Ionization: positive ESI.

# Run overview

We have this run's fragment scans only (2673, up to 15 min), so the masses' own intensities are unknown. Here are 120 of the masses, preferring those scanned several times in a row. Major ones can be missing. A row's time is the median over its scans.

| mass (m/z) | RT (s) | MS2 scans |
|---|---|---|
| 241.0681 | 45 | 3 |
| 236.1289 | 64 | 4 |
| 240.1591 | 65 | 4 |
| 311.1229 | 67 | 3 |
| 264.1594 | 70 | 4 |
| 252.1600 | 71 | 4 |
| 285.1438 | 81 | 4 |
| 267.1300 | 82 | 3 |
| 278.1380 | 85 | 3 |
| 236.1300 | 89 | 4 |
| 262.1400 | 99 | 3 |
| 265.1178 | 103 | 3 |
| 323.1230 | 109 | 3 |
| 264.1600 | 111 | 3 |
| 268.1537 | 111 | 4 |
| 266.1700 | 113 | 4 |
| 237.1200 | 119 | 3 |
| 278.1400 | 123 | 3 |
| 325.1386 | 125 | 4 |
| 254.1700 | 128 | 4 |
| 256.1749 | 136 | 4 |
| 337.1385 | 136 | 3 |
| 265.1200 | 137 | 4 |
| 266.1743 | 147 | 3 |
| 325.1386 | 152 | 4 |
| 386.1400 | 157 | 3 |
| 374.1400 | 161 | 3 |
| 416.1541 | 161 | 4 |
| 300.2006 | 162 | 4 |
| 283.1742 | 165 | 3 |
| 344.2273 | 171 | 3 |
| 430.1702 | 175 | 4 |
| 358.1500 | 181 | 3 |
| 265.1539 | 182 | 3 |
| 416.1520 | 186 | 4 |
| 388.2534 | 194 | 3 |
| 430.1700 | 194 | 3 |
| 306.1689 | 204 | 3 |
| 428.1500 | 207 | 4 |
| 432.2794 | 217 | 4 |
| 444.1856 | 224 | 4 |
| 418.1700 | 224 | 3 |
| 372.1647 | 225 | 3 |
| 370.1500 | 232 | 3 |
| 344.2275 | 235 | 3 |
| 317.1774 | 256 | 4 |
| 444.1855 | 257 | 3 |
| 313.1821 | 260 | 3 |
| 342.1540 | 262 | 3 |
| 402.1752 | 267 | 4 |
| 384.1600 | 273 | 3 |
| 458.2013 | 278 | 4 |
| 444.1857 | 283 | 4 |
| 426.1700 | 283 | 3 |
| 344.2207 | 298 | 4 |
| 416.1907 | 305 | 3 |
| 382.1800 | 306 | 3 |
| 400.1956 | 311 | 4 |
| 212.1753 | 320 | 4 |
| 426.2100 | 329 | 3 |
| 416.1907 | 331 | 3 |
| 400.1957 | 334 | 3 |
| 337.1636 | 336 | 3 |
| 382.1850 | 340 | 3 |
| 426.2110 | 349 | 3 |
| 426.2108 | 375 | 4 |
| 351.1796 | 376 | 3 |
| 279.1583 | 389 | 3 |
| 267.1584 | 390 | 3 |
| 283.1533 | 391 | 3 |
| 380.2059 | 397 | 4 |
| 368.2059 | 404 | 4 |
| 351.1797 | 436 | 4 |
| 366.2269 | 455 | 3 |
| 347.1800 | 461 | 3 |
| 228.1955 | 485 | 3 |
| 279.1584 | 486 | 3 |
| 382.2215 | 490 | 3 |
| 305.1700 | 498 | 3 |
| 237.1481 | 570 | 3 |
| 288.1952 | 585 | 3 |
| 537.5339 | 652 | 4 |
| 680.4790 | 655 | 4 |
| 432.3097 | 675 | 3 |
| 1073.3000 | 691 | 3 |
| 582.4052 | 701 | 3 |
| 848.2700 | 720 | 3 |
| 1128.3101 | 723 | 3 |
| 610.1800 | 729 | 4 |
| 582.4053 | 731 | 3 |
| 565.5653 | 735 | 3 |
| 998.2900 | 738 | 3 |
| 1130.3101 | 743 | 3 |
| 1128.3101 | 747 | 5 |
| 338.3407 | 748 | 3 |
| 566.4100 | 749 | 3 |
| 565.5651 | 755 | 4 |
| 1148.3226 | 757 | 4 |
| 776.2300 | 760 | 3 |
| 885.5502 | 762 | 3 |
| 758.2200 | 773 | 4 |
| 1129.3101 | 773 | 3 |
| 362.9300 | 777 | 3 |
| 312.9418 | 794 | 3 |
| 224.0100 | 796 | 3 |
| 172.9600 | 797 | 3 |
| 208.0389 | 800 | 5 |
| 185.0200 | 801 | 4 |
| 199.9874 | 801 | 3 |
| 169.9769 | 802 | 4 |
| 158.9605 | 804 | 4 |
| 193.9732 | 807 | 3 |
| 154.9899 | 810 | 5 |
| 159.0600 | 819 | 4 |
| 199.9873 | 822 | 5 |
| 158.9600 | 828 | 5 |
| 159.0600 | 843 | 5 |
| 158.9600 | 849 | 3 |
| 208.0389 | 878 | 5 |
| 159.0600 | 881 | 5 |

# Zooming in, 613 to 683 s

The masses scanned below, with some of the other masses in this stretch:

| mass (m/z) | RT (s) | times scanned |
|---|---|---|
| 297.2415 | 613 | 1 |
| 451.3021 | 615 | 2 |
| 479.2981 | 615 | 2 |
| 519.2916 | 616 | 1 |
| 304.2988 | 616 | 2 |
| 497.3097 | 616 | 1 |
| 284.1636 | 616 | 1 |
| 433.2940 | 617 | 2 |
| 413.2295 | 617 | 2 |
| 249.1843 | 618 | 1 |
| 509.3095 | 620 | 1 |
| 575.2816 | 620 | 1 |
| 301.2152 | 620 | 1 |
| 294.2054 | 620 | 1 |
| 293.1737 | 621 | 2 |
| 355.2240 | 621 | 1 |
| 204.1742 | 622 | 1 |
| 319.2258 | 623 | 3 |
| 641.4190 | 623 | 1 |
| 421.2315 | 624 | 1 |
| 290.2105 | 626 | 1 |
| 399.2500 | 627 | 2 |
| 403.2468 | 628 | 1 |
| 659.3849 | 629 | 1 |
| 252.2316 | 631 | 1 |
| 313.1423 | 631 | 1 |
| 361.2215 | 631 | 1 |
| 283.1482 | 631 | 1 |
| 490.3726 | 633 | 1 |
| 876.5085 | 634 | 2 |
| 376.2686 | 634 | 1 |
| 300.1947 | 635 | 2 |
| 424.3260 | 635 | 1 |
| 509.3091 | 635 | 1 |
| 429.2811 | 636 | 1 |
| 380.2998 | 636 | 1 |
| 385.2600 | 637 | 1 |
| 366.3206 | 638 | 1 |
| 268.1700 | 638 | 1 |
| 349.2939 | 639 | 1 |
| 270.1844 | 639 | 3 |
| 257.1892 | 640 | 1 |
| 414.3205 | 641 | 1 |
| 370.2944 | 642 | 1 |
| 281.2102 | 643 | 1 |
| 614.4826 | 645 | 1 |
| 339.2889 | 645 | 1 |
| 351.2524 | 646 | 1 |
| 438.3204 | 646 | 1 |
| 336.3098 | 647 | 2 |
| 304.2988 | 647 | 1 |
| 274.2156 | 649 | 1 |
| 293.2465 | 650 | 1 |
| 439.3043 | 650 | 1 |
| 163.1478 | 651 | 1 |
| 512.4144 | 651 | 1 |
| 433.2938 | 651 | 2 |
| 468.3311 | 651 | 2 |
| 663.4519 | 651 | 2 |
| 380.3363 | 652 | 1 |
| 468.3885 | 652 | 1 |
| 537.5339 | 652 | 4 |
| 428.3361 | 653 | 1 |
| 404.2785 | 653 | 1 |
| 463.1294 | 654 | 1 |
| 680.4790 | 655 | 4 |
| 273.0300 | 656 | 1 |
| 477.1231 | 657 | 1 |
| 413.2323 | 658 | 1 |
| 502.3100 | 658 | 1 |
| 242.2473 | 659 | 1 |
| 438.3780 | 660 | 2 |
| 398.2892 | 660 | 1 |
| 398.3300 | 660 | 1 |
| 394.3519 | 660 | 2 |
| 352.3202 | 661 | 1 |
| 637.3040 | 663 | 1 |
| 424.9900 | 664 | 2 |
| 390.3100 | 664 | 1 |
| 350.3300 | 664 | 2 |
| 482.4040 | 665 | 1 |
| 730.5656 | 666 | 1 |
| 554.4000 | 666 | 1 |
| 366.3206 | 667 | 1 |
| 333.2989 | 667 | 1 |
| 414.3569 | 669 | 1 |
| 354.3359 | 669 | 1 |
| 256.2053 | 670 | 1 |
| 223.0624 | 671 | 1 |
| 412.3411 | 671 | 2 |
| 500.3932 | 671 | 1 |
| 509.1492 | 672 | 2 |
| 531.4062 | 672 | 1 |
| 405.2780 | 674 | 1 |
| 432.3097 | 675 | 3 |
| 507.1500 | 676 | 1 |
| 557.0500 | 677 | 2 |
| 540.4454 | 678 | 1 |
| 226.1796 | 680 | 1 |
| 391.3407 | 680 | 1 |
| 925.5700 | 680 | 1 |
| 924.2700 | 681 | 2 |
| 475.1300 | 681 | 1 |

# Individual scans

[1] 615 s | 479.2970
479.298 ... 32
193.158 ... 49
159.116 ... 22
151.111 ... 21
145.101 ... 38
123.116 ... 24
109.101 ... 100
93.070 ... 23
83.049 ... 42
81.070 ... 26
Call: The ion is C27H43O7+.
Peak assignments: 81.070 C6H9+; 83.049 C5H7O+; 93.070 C7H9+; 109.101 C8H13+; 123.116 C9H15+; 151.111 C10H15O+; 159.116 C12H15+; 193.158 C13H21O+; 479.298 C27H43O7+ precursor

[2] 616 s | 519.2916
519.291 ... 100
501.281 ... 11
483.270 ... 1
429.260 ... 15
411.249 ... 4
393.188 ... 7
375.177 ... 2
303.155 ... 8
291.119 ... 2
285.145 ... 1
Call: Likely formula C27H44O8 ([M+Na]+, ion C27H44NaO8+).
Peak assignments: 285.145 C16H22NaO3+; 291.119 C14H20NaO5+; 303.155 C16H24NaO4+; 375.177 C19H28NaO6+; 411.249 C24H36NaO4+; 429.260 C24H38NaO5+ loss of C3H6O3; 501.281 C27H42NaO7+ loss of H2O; 519.291 C27H44NaO8+ precursor

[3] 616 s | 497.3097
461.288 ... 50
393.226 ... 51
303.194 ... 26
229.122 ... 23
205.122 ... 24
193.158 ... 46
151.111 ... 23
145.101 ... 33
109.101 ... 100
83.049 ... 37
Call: Appears at about the same time as scan 2, and together they fit one molecule, C27H44O8, as [M+Na]+ there and [M+H]+ here. The ion is then C27H45O8+.
Peak assignments: 83.049 C5H7O+; 109.101 C8H13+; 151.111 C10H15O+; 193.158 C13H21O+; 205.122 C13H17O2+; 229.122 C15H17O2+; 303.194 C19H27O3+; 393.226 C22H33O6+; 461.288 C27H41O6+ loss of 2 H2O

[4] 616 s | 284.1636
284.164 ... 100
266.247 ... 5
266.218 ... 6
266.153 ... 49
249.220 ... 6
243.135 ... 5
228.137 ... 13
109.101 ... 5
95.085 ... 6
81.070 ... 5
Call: Likely formula C18H21NO2 ([M+H]+, ion C18H22NO2+).
Peak assignments: 81.070 C6H9+; 95.085 C7H11+; 109.101 C8H13+; 228.137 C15H18NO+ loss of C3H4O; 266.153 C18H20NO+ loss of H2O; 284.164 C18H22NO2+ precursor

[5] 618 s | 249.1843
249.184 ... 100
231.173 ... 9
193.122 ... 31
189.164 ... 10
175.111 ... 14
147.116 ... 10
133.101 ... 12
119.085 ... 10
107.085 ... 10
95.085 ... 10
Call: The ion is C16H25O2+.
Peak assignments: 95.085 C7H11+; 107.085 C8H11+; 119.085 C9H11+; 147.116 C11H15+; 175.111 C12H15O+ loss of C4H10O; 189.164 C14H21+ loss of C2H4O2; 193.122 C12H17O2+ loss of C4H8; 231.173 C16H23O+ loss of H2O; 249.184 C16H25O2+ precursor

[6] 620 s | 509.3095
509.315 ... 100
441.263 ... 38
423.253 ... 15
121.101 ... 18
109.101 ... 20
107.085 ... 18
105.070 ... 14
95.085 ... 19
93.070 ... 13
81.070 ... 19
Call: Tentative formulas, best first: C28H45O8+ 0.84. Assuming C28H45O8+: fragment formulas: 441.263 C27H37O5+, 423.253 C27H35O4+, 109.101 C8H13+, 107.085 C8H11+, 105.070 C8H9+, 95.085 C7H11+, 93.070 C7H9+, 81.070 C6H9+. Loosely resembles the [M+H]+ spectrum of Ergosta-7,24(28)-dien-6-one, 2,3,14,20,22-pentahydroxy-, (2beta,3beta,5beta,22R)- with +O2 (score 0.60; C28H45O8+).

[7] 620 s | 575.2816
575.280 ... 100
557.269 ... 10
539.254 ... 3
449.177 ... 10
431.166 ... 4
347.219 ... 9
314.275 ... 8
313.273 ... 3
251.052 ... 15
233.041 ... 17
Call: Likely formula C29H44O10 ([M+Na]+, ion C29H44NaO10+).
Peak assignments: 233.041 C10H10NaO5+; 251.052 C10H12NaO6+; 313.273 C19H37O3+; 347.219 C19H32NaO4+; 431.166 C21H28NaO8+; 449.177 C21H30NaO9+; 557.269 C29H42NaO9+ loss of H2O; 575.280 C29H44NaO10+ precursor

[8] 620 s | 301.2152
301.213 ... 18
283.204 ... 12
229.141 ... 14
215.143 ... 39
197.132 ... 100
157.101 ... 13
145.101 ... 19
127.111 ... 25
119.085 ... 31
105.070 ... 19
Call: Best ion formula, uncertain: C20H29O2+.
Peak assignments: 105.070 C8H9+; 119.085 C9H11+; 127.111 C8H15O+; 157.101 C12H13+; 197.132 C15H17+; 215.143 C15H19O+ loss of C5H10O; 283.204 C20H27O+ loss of H2O; 301.213 C20H29O2+ precursor

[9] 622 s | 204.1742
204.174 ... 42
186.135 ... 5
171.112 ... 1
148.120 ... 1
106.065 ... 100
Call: The ion is C14H22N+.
Peak assignments: 106.065 C7H8N+ loss of C7H14; 204.174 C14H22N+ precursor

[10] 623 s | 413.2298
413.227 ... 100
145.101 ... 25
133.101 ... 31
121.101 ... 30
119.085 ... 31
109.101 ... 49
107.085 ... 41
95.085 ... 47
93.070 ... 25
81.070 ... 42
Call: Likely formula C18H37O8P ([M+H]+, ion C18H38O8P+). This scan alone may not settle the call.
Ranked candidates for C18H37O8P [M+H]+: CCCCOCCOP(=O)(OCCOCCCC)OCC(=O)OCCCC (in silico) 14%; other 86%
Peak assignments: 81.070 C6H9+; 93.070 C7H9+; 95.085 C7H11+; 107.085 C8H11+; 109.101 C8H13+; 119.085 C9H11+; 413.227 C18H38O8P+ precursor

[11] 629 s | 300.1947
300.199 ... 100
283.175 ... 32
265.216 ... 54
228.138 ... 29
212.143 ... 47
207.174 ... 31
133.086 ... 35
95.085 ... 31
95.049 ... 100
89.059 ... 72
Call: Low-mass fragments fit 95.085 C7H11+, 95.049 C6H7O+, 89.059 C4H9O2+.

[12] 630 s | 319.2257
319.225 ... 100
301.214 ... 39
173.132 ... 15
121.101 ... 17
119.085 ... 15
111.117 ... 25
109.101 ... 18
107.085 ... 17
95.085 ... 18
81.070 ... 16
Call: The ion is C20H31O3+.
Peak assignments: 81.070 C6H9+; 95.085 C7H11+; 107.085 C8H11+; 109.101 C8H13+; 111.117 C8H15+; 119.085 C9H11+; 173.132 C13H17+; 301.214 C20H29O2+ loss of H2O; 319.225 C20H31O3+ precursor

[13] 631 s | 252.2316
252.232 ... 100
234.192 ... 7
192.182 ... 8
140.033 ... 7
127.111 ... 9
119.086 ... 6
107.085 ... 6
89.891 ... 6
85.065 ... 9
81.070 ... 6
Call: Best ion formula, uncertain: C16H30NO+.

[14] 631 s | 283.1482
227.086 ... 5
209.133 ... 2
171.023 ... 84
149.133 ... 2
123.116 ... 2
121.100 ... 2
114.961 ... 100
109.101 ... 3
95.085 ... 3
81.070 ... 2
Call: Likely formula C12H27O3PS ([M+H]+, ion C12H28O3PS+).
Ranked candidates for C12H27O3PS [M+H]+: CCCCOP(=S)(OCCCC)OCCCC 12%; 1-[butoxy(butylsulfanyl)phosphoryl]oxybutane, CCCCOP(=O)(OCCCC)SCCCC 10%; CC(C)COP(=O)(OCC(C)C)SCC(C)C 5%; other 73%
Peak assignments: 114.961 H4O3PS+; 171.023 C4H12O3PS+; 227.086 C8H20O3PS+ loss of C4H8

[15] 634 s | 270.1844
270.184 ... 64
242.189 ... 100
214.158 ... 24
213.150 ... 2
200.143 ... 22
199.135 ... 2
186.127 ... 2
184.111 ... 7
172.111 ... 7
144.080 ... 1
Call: Likely formula C18H23NO ([M+H]+, ion C18H24NO+).
Peak assignments: 172.111 C12H14N+ loss of C6H10O; 184.111 C13H14N+ loss of C5H10O; 200.143 C14H18N+ loss of C4H6O; 214.158 C15H20N+ loss of C3H4O; 242.189 C17H24N+ loss of CO; 270.184 C18H24NO+ precursor

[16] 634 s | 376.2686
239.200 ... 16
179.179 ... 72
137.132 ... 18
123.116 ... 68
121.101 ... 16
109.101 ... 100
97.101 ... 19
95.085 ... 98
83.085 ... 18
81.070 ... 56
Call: Likely formula C19H34O6 ([M+NH4]+, ion C19H38NO6+).
Peak assignments: 81.070 C6H9+; 83.085 C6H11+; 95.085 C7H11+; 97.101 C7H13+; 109.101 C8H13+; 123.116 C9H15+; 137.132 C10H17+; 179.179 C13H23+; 239.200 C15H27O2+

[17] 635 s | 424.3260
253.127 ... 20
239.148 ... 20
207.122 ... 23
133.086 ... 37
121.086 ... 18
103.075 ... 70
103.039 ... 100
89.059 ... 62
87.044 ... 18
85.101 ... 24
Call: Likely formula C21H42O7 ([M+NH4]+, ion C21H46NO7+). Class: Carboxylic acids and derivatives.
Ranked candidates for C21H42O7 [M+NH4]+: CCCCCCCCCCCOCCOCCOCCOCCOCC(=O)O 28%; other 72%
Peak assignments: 85.101 C6H13+; 87.044 C4H7O2+; 89.059 C4H9O2+; 103.039 C4H7O3+; 103.075 C5H11O2+; 207.122 C9H19O5+; 239.148 C10H23O6+; 253.127 C10H21O7+

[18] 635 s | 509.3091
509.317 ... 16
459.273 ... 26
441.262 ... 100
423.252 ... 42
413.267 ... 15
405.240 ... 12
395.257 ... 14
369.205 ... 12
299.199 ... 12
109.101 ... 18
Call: Likely formula C28H44O8 ([M+H]+, ion C28H45O8+).
Peak assignments: 109.101 C8H13+; 299.199 C20H27O2+; 395.257 C26H35O3+; 405.240 C27H33O3+; 413.267 C26H37O4+; 423.252 C27H35O4+; 441.262 C27H37O5+; 459.273 C27H39O6+

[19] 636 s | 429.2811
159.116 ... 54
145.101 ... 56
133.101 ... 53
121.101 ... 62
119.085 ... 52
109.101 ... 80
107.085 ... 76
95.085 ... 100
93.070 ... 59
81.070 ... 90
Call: Appears at about the same time as scan 17, and the two masses fit one molecule, C21H42O7, as [M+NH4]+ there and [M+Na]+ here. From this scan alone: Low-mass fragments fit 159.116 C12H15+, 119.085 C9H11+, 109.101 C8H13+, 107.085 C8H11+, 95.085 C7H11+, 93.070 C7H9+, 81.070 C6H9+.

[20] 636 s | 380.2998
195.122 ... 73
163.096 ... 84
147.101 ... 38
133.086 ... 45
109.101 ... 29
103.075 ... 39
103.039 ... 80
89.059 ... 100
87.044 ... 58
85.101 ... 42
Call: Likely formula C19H38O6 ([M+NH4]+, ion C19H42NO6+). Class: Carboxylic acids and derivatives.
Ranked candidates for C19H38O6 [M+NH4]+: 2-[2-[2-(2-undecoxyethoxy)ethoxy]ethoxy]acetic acid, CCCCCCCCCCCOCCOCCOCCOCC(=O)O 11%; other 89%
Peak assignments: 85.101 C6H13+; 87.044 C4H7O2+; 89.059 C4H9O2+; 103.039 C4H7O3+; 103.075 C5H11O2+; 109.101 C8H13+; 147.101 C7H15O3+; 163.096 C7H15O4+; 195.122 C8H19O5+

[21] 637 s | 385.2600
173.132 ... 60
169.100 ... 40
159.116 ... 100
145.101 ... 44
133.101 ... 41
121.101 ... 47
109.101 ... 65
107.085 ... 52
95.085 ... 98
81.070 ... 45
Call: Low-mass fragments fit 173.132 C13H17+, 169.100 C13H13+, 159.116 C12H15+, 109.101 C8H13+, 107.085 C8H11+, 95.085 C7H11+, 81.070 C6H9+.

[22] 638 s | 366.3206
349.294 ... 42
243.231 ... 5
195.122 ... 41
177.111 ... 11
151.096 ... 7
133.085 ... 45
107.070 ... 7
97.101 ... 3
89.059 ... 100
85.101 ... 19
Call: Likely formula C19H40O5 ([M+NH4]+, ion C19H44NO5+). Class: Organooxygen compounds.
Ranked candidates for C19H40O5 [M+NH4]+: 2-[2-[2-(2-undecoxyethoxy)ethoxy]ethoxy]ethanol, CCCCCCCCCCCOCCOCCOCCOCCO 49%; other 51%
Peak assignments: 85.101 C6H13+; 107.070 C4H11O3+; 151.096 C6H15O4+; 195.122 C8H19O5+; 349.294 C19H41O5+ loss of NH3

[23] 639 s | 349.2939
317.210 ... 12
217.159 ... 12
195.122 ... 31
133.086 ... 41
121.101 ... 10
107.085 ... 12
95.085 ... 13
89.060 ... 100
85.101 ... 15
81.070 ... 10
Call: Appears at about the same time as scan 22, and the two masses fit one molecule, C19H40O5, as [M+NH4]+ there and [M+H]+ here. [M+H]+ of C19H40O5; a weak lead is 2-[2-[2-(2-undecoxyethoxy)ethoxy]ethoxy]ethanol, CCCCCCCCCCCOCCOCCOCCOCCO or something close to it. Class: Organooxygen compounds.
Peak assignments: 81.070 C6H9+; 85.101 C6H13+; 95.085 C7H11+; 107.085 C8H11+; 195.122 C8H19O5+

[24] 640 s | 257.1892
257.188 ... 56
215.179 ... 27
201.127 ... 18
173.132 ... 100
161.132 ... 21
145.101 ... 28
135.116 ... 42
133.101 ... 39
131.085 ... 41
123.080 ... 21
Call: The ion is C18H25O+.
Peak assignments: 123.080 C8H11O+; 131.085 C10H11+; 135.116 C10H15+; 161.132 C12H17+ loss of C6H8O; 173.132 C13H17+ loss of C5H8O; 201.127 C14H17O+ loss of C4H8; 215.179 C16H23+ loss of C2H2O; 257.188 C18H25O+ precursor

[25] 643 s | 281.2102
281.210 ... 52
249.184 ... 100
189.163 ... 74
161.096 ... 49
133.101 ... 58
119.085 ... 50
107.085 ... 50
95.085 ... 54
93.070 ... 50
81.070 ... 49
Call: The ion is C17H29O3+.
Peak assignments: 81.070 C6H9+; 93.070 C7H9+; 95.085 C7H11+; 107.085 C8H11+; 119.085 C9H11+; 189.163 C14H21+ loss of C3H8O3; 249.184 C16H25O2+ loss of CH4O; 281.210 C17H29O3+ precursor

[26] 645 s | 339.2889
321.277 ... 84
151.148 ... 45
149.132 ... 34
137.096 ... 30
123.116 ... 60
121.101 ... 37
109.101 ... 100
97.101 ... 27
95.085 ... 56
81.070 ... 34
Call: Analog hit: FA 18:2 | [M+H]+ | delta +58.0419 | +C3H6O. That gives C21H38O3 ([M+H]+). Treat the relationship as a lead only.
Peak assignments: 81.070 C6H9+; 95.085 C7H11+; 97.101 C7H13+; 109.101 C8H13+; 123.116 C9H15+; 137.096 C9H13O+; 149.132 C11H17+; 151.148 C11H19+; 321.277 C21H37O2+ loss of H2O

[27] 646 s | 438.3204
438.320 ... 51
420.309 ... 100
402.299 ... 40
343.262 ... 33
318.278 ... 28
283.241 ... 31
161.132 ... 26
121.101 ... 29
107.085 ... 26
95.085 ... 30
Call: The ion is C25H44NO5+.
Peak assignments: 95.085 C7H11+; 107.085 C8H11+; 161.132 C12H17+; 318.278 C21H36NO+; 343.262 C23H35O2+; 402.299 C25H40NO3+ loss of 2 H2O; 420.309 C25H42NO4+ loss of H2O; 438.320 C25H44NO5+ precursor

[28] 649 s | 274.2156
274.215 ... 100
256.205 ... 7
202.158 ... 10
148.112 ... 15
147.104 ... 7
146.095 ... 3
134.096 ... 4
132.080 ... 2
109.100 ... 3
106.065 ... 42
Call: The ion is C18H28NO+.
Peak assignments: 106.065 C7H8N+; 109.100 C8H13+; 132.080 C9H10N+; 134.096 C9H12N+; 146.095 C10H12N+; 147.104 C10H13N+•; 148.112 C10H14N+; 202.158 C14H20N+ loss of C4H8O; 256.205 C18H26N+ loss of H2O; 274.215 C18H28NO+ precursor

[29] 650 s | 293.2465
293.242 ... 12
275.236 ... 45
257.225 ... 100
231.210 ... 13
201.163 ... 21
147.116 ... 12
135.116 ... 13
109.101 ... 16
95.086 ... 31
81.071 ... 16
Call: Likely formula C19H32O2 ([M+H]+, ion C19H33O2+).
Peak assignments: 109.101 C8H13+; 135.116 C10H15+; 147.116 C11H15+; 231.210 C17H27+ loss of C2H6O2; 257.225 C19H29+ loss of 2 H2O; 275.236 C19H31O+ loss of H2O

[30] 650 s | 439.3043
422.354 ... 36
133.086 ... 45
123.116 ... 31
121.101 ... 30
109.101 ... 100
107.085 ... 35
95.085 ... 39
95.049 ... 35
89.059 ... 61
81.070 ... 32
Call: Likely formula C25H42O6 ([M+H]+, ion C25H43O6+).
Peak assignments: 81.070 C6H9+; 95.049 C6H7O+; 95.085 C7H11+; 107.085 C8H11+; 109.101 C8H13+; 123.116 C9H15+

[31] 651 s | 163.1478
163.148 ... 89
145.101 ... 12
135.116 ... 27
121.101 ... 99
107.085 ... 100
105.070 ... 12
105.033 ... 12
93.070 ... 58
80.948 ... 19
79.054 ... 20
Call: The ion is C12H19+.
Peak assignments: 79.054 C6H7+ loss of C6H12; 93.070 C7H9+ loss of C5H10; 105.070 C8H9+ loss of C4H10; 107.085 C8H11+ loss of C4H8; 135.116 C10H15+ loss of C2H4; 163.148 C12H19+ precursor

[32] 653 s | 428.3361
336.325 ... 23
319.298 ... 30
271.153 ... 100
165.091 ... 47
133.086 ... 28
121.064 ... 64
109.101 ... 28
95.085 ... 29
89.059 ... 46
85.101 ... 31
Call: The ion is C24H46NO5+.
Peak assignments: 85.101 C6H13+; 95.085 C7H11+; 109.101 C8H13+; 121.064 C8H9O+; 165.091 C10H13O2+; 271.153 C14H23O5+; 319.298 C22H39O+; 336.325 C22H42NO+ loss of C2H4O4

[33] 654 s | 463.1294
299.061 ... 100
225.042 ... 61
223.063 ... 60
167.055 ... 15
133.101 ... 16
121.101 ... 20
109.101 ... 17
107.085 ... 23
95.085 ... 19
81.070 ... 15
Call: Likely siloxane background ion.

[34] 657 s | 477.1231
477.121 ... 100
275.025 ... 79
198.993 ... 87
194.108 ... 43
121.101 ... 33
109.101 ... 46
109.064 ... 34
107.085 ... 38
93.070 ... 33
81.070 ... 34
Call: Low-mass fragments fit 109.101 C8H13+, 109.064 C7H9O+, 107.085 C8H11+, 93.070 C7H9+, 81.070 C6H9+.

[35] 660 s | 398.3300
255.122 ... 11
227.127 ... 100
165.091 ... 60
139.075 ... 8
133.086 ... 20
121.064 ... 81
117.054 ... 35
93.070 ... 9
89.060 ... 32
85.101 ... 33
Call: Low-mass fragments fit 121.064 C8H9O+, 117.054 C5H9O3+, 93.070 C7H9+, 89.060 C4H9O2+, 85.101 C6H13+.

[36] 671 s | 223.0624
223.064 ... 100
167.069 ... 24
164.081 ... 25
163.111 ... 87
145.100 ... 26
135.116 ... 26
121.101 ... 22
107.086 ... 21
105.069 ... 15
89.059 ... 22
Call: Low-mass fragments fit 107.086 C8H11+, 105.069 C8H9+, 89.059 C4H9O2+.

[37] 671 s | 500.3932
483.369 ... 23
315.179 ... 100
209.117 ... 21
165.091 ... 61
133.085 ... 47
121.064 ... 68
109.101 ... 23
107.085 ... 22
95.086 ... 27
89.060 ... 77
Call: Best ion formula, uncertain: C28H54NO6+.
Peak assignments: 95.086 C7H11+; 107.085 C8H11+; 109.101 C8H13+; 121.064 C8H9O+; 165.091 C10H13O2+; 209.117 C12H17O3+; 315.179 C16H27O6+

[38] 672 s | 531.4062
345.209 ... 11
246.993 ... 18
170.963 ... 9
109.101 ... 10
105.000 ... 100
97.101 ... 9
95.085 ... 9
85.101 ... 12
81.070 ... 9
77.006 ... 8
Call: Likely formula C30H58O5S ([M+H]+, ion C30H59O5S+). Class: Carboxylic acids and derivatives.
Ranked candidates for C30H58O5S [M+H]+: Didodecyl 3,3'-sulphinylbispropionate, CCCCCCCCCCCCOC(=O)CC[S+]([O-])CCC(=O)OCCCCCCCCCCCC 24%; CCCCCCCCCCCCOC(=O)CCSCCC(=O)OCCCCCCCCCCCCO (in silico) 9%; CCCCCCCCCCCCOC(=O)CCSCCC(=O)OCCCCCCC(O)CCCCC 6%; CCCCCCCCCCCCOC(=O)CCSCC(O)C(=O)OCCCCCCCCCCCC 5%; CCCCCCCCCCCCOC(=O)CCSCCC(OCCCCCCCCCCCC)=[O+][O-] 4%; other 52%
Peak assignments: 77.006 C2H5OS+; 81.070 C6H9+; 85.101 C6H13+; 95.085 C7H11+; 97.101 C7H13+; 105.000 C3H5O2S+; 109.101 C8H13+; 345.209 C18H33O4S+

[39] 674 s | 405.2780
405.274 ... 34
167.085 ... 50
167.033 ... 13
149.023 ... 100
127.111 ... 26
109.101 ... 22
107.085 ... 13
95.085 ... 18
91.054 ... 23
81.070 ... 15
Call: Best ion formula, uncertain: C28H37O2+.
Peak assignments: 81.070 C6H9+; 91.054 C7H7+; 95.085 C7H11+; 107.085 C8H11+; 109.101 C8H13+; 127.111 C8H15O+; 167.085 C13H11+; 405.274 C28H37O2+ precursor

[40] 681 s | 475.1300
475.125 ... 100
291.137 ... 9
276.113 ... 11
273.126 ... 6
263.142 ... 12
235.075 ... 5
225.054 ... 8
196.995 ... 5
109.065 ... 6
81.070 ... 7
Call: Low-mass fragments fit 109.065 C7H9O+, 81.070 C6H9+.

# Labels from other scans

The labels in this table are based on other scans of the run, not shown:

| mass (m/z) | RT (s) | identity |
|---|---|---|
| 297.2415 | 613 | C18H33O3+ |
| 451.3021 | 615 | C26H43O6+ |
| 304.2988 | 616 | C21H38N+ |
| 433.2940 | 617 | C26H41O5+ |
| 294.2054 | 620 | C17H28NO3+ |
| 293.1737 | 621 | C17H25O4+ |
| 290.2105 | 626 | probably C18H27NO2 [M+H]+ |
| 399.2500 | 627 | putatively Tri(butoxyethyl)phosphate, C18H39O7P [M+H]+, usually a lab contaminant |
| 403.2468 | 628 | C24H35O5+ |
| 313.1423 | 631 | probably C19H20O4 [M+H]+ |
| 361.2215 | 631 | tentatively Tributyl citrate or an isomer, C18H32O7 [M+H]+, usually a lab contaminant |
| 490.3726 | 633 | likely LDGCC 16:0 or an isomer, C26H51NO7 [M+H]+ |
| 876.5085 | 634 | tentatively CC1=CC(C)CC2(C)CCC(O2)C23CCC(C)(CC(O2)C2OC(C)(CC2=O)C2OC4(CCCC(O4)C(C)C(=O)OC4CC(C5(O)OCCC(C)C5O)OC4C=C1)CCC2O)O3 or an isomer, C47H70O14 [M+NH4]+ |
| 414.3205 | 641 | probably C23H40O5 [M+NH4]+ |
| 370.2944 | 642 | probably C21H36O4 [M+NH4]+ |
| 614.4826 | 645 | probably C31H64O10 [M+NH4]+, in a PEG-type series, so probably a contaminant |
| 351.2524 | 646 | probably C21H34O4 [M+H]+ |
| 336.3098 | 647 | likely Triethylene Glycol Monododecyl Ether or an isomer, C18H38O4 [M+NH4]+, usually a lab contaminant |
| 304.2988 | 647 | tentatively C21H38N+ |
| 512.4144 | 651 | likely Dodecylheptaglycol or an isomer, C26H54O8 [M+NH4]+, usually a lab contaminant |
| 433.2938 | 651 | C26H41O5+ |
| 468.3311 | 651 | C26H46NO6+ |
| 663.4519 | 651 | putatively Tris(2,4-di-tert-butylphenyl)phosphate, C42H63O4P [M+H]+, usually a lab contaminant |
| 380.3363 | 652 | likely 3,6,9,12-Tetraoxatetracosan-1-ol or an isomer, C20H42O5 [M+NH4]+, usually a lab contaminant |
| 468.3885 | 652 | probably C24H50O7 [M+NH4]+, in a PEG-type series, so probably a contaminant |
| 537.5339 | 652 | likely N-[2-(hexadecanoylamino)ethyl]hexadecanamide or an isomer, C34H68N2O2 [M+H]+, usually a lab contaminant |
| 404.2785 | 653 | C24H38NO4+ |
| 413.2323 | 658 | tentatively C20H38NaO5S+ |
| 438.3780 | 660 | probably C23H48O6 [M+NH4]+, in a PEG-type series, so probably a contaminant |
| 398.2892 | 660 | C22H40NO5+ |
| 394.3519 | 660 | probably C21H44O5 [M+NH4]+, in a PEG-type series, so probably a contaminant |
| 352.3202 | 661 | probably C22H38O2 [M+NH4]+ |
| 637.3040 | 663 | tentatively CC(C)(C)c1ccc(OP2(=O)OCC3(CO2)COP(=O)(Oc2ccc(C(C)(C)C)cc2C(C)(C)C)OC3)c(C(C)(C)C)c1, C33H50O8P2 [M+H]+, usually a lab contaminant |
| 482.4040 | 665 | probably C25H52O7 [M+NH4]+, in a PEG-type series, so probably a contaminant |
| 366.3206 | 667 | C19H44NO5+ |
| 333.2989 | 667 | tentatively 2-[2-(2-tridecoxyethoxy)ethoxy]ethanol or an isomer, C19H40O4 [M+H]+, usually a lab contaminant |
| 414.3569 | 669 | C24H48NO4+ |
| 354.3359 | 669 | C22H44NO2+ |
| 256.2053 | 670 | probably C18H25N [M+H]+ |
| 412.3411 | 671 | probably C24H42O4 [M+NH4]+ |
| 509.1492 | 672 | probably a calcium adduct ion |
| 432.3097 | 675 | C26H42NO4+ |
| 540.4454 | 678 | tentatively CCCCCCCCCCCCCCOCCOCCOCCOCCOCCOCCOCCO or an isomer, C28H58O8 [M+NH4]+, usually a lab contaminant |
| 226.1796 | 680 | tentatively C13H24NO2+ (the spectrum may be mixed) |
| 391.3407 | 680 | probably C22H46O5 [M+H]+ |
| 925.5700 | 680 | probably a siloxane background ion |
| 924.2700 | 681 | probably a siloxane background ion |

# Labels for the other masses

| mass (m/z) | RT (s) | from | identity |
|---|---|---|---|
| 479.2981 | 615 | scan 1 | C27H43O7+ |
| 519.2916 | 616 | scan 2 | probably C27H44O8 [M+Na]+ |
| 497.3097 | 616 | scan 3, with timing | probably [M+H]+ of the molecule that gives 519.2916 (C27H44O8) |
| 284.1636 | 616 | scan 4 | probably C18H21NO2 [M+H]+ |
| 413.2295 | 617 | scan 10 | probably C18H37O8P [M+H]+ |
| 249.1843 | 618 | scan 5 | C16H25O2+ |
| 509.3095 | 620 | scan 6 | unlabelled |
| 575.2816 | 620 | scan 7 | probably C29H44O10 [M+Na]+ |
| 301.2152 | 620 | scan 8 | tentatively C20H29O2+ |
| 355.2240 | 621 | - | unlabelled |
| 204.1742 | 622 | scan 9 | C14H22N+ |
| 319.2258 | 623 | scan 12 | C20H31O3+ |
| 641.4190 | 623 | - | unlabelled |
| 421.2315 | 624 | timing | probably [M+Na]+ of the molecule that gives 399.2500 (putatively Tri(butoxyethyl)phosphate), usually a lab contaminant |
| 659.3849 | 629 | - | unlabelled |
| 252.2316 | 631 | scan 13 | tentatively C16H30NO+ |
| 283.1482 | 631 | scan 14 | probably C12H27O3PS [M+H]+ |
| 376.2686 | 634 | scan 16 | probably C19H34O6 [M+NH4]+ |
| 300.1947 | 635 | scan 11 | unlabelled |
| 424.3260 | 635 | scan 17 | probably C21H42O7 [M+NH4]+ |
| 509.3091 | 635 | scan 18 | probably C28H44O8 [M+H]+ |
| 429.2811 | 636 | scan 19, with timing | probably [M+Na]+ of the molecule that gives 424.3260 (C21H42O7) |
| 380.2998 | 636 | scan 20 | probably C19H38O6 [M+NH4]+ |
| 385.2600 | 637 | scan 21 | unlabelled |
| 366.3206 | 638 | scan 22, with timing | probably [M+NH4]+ of the molecule that gives 349.2939 (C19H40O5), usually a lab contaminant |
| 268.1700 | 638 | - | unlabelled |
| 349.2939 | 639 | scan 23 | tentatively 2-[2-[2-(2-undecoxyethoxy)ethoxy]ethoxy]ethanol or an isomer, C19H40O5 [M+H]+, usually a lab contaminant |
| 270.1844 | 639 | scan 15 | probably C18H23NO [M+H]+ |
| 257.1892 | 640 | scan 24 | C18H25O+ |
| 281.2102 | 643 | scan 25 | C17H29O3+ |
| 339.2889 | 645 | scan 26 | probably C21H38O3 [M+H]+ |
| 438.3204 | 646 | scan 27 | C25H44NO5+ |
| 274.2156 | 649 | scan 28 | C18H28NO+ |
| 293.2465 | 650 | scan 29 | probably C19H32O2 [M+H]+ |
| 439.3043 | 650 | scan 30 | probably C25H42O6 [M+H]+ |
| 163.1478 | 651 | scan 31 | C12H19+ |
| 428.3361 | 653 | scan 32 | C24H46NO5+ |
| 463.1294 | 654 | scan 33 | probably a siloxane background ion |
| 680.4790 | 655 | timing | probably [M+NH4]+ of the molecule that gives 663.4519 (putatively Tris(2,4-di-tert-butylphenyl)phosphate), usually a lab contaminant |
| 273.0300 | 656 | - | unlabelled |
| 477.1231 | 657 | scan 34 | unlabelled |
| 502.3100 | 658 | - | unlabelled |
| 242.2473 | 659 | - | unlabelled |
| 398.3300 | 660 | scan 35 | unlabelled |
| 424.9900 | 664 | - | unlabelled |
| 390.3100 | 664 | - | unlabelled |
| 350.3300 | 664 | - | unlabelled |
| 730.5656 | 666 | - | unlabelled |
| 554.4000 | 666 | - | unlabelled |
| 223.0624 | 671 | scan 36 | unlabelled |
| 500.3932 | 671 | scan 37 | tentatively C28H54NO6+ |
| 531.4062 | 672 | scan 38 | probably C30H58O5S [M+H]+ |
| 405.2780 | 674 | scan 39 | tentatively C28H37O2+ |
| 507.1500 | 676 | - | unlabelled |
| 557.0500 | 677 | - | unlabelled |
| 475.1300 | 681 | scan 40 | unlabelled |

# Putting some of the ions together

- At 616 s, 2 masses probably come from one molecule, C27H44O8: 519.2916 [M+Na]+ and 497.3097 [M+H]+.
- At 627 s, 2 masses probably come from one molecule, putatively Tri(butoxyethyl)phosphate (C18H39O7P), usually a lab contaminant: 399.2500 [M+H]+ and 421.2315 [M+Na]+.
- At 635 s, 2 masses probably come from one molecule, C21H42O7: 424.3260 [M+NH4]+ and 429.2811 [M+Na]+.
- At 639 s, 2 masses probably come from one molecule, tentatively 2-[2-[2-(2-undecoxyethoxy)ethoxy]ethoxy]ethanol or an isomer (C19H40O5), usually a lab contaminant: 349.2939 [M+H]+ and 366.3206 [M+NH4]+.
- At 651 s, 2 masses probably come from one molecule, putatively Tris(2,4-di-tert-butylphenyl)phosphate (C42H63O4P), usually a lab contaminant: 663.4519 [M+H]+ and 680.4790 [M+NH4]+.